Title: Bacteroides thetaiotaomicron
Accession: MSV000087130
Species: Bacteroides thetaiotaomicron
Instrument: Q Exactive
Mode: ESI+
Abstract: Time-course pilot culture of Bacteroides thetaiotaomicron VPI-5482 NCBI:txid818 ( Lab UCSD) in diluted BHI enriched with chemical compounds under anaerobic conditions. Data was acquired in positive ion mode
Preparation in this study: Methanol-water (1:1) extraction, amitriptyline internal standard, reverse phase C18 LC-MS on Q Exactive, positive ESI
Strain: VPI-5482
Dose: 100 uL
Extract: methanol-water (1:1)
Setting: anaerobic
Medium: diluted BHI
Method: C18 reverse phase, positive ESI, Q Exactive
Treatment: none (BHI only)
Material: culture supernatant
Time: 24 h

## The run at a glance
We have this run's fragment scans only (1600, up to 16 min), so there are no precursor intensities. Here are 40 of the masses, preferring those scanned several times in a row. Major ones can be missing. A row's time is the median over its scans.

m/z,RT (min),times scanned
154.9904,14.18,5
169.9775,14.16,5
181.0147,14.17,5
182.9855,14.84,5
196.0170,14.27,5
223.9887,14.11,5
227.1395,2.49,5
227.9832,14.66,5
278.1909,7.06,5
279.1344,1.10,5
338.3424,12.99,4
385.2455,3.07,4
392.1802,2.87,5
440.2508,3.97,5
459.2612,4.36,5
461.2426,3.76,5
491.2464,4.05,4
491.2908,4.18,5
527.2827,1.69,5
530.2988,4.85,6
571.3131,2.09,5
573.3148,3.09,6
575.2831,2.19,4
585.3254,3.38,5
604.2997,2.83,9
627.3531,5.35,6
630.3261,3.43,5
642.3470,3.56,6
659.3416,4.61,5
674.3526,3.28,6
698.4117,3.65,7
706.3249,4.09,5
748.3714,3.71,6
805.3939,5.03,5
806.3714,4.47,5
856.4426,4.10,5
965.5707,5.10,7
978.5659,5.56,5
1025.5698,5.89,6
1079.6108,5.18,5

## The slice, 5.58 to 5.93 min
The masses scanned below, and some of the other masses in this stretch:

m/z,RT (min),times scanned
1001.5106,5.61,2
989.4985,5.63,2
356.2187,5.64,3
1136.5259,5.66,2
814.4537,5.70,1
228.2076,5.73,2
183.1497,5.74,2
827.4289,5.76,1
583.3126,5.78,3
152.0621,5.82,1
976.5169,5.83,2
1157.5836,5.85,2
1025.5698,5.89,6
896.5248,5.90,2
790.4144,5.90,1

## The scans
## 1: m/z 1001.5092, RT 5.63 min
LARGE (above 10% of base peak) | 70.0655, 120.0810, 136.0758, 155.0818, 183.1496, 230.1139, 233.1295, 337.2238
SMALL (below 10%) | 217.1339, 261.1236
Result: [M+H]+ of C50H68N10O12; a weak lead is CCC(C)C(NC(=O)C1CCCN1C(=O)CNC(=O)C1CCCN1C(=O)C(Cc1ccccc1)NC(=O)C1CCCN1C(=O)C(N)Cc1ccc(O)cc1)C(=O)N1CCCC1C(=O)NC(CC(N)=O)C(=O)O or something close to it. Confidence 0.51.
Structure candidates for C50H68N10O12 [M+H]+, most likely first: CCC(C)C(NC(=O)C1CCCN1C(=O)CNC(=O)C1CCCN1C(=O)C(Cc1ccccc1)NC(=O)C1CCCN1C(=O)C(N)Cc1ccc(O)cc1)C(=O)N1CCCC1C(=O)NC(CC(N)=O)C(=O)O: 0.41; none of these: 0.59
Annotated peaks: 261.1236: C14H17N2O3+; 233.1295: C13H17N2O2+; 230.1139: C9H16N3O4+; 217.1339: C13H17N2O+; 183.1496: C10H19N2O+; 155.0818: C7H11N2O2+; 136.0758: C8H10NO+; 120.0810: C8H10N+; 70.0655: C4H8N+

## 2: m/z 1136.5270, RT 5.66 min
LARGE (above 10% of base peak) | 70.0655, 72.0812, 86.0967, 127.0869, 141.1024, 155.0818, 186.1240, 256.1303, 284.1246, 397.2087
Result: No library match. No formula scored well. Fragments with one fitting formula: 155.0818 C7H11N2O2+, 141.1024 C7H13N2O+, 127.0869 C6H11N2O+, 86.0967 C5H12N+, 72.0812 C4H10N+, 70.0655 C4H8N+. Possible markers: 86.0967 (leucine or isoleucine immonium), 70.0655 (proline immonium).

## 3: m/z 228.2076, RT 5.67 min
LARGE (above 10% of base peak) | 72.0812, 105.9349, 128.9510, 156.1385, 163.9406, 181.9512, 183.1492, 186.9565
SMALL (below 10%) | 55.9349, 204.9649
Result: Tentative composition C12H26N3O+. This scan alone may not settle the call. Confidence 0.90.
Annotated peaks: 183.1492: C10H19N2O+ loss of C2H7N; 156.1385: C9H18NO+ loss of C3H8N2; 72.0812: C4H10N+ loss of C8H16N2O

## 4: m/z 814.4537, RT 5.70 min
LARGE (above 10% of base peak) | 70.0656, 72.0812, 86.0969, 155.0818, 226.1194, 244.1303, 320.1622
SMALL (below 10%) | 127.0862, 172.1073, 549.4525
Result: Tentative composition C37H64N7O13+. This scan alone may not settle the call. Confidence 0.73.
Annotated peaks: 226.1194: C10H16N3O3+; 155.0818: C7H11N2O2+; 127.0862: C6H11N2O+; 86.0969: C5H12N+; 72.0812: C4H10N+; 70.0656: C4H8N+

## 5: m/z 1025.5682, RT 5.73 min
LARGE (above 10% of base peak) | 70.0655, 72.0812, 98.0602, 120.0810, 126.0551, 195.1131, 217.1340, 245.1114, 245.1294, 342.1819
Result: Tentative composition C50H77N10O13+. Confidence 0.75.
Annotated peaks: 342.1819: C19H24N3O3+; 245.1294: C14H17N2O2+; 217.1340: C13H17N2O+; 195.1131: C10H15N2O2+; 126.0551: C6H8NO2+; 120.0810: C8H10N+; 98.0602: C5H8NO+; 72.0812: C4H10N+; 70.0655: C4H8N+

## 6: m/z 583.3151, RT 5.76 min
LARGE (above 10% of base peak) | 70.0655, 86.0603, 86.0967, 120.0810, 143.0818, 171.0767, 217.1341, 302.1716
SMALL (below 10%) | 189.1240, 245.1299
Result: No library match. No formula scored well. Fragments with one fitting formula: 171.0767 C7H11N2O3+, 143.0818 C6H11N2O2+, 120.0810 C8H10N+, 86.0967 C5H12N+, 86.0603 C4H8NO+, 70.0655 C4H8N+. Possible markers: 120.0810 (phenylalanine immonium), 86.0967 (leucine or isoleucine immonium), 70.0655 (proline immonium).

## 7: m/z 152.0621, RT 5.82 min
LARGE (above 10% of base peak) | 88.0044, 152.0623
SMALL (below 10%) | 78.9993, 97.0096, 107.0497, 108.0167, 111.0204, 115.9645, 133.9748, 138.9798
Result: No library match. No formula scored well.

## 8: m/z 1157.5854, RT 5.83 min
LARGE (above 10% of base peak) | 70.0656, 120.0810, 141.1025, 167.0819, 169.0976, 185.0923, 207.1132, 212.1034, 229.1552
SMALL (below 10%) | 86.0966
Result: Tentative composition C53H81N12O17+. Confidence 0.63.
Annotated peaks: 229.1552: C11H21N2O3+; 212.1034: C9H14N3O3+; 207.1132: C11H15N2O2+; 185.0923: C8H13N2O3+; 169.0976: C8H13N2O2+; 167.0819: C8H11N2O2+; 141.1025: C7H13N2O+; 120.0810: C8H10N+; 86.0966: C5H12N+; 70.0656: C4H8N+

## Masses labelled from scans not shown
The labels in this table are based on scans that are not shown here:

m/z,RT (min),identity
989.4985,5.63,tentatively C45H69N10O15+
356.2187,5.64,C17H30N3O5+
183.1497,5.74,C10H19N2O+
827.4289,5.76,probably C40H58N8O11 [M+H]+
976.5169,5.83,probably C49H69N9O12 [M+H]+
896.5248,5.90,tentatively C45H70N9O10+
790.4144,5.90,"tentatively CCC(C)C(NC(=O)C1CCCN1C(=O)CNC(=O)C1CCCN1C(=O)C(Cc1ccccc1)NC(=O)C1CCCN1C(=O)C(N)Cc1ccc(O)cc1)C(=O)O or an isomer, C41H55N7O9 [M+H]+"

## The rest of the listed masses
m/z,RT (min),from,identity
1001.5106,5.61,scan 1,"tentatively CCC(C)C(NC(=O)C1CCCN1C(=O)CNC(=O)C1CCCN1C(=O)C(Cc1ccccc1)NC(=O)C1CCCN1C(=O)C(N)Cc1ccc(O)cc1)C(=O)N1CCCC1C(=O)NC(CC(N)=O)C(=O)O or an isomer, C50H68N10O12 [M+H]+"
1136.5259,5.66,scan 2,unknown
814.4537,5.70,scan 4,tentatively C37H64N7O13+
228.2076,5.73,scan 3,tentatively C12H26N3O+
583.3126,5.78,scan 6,unknown
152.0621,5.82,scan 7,unknown
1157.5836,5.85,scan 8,tentatively C53H81N12O17+
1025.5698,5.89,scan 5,tentatively C50H77N10O13+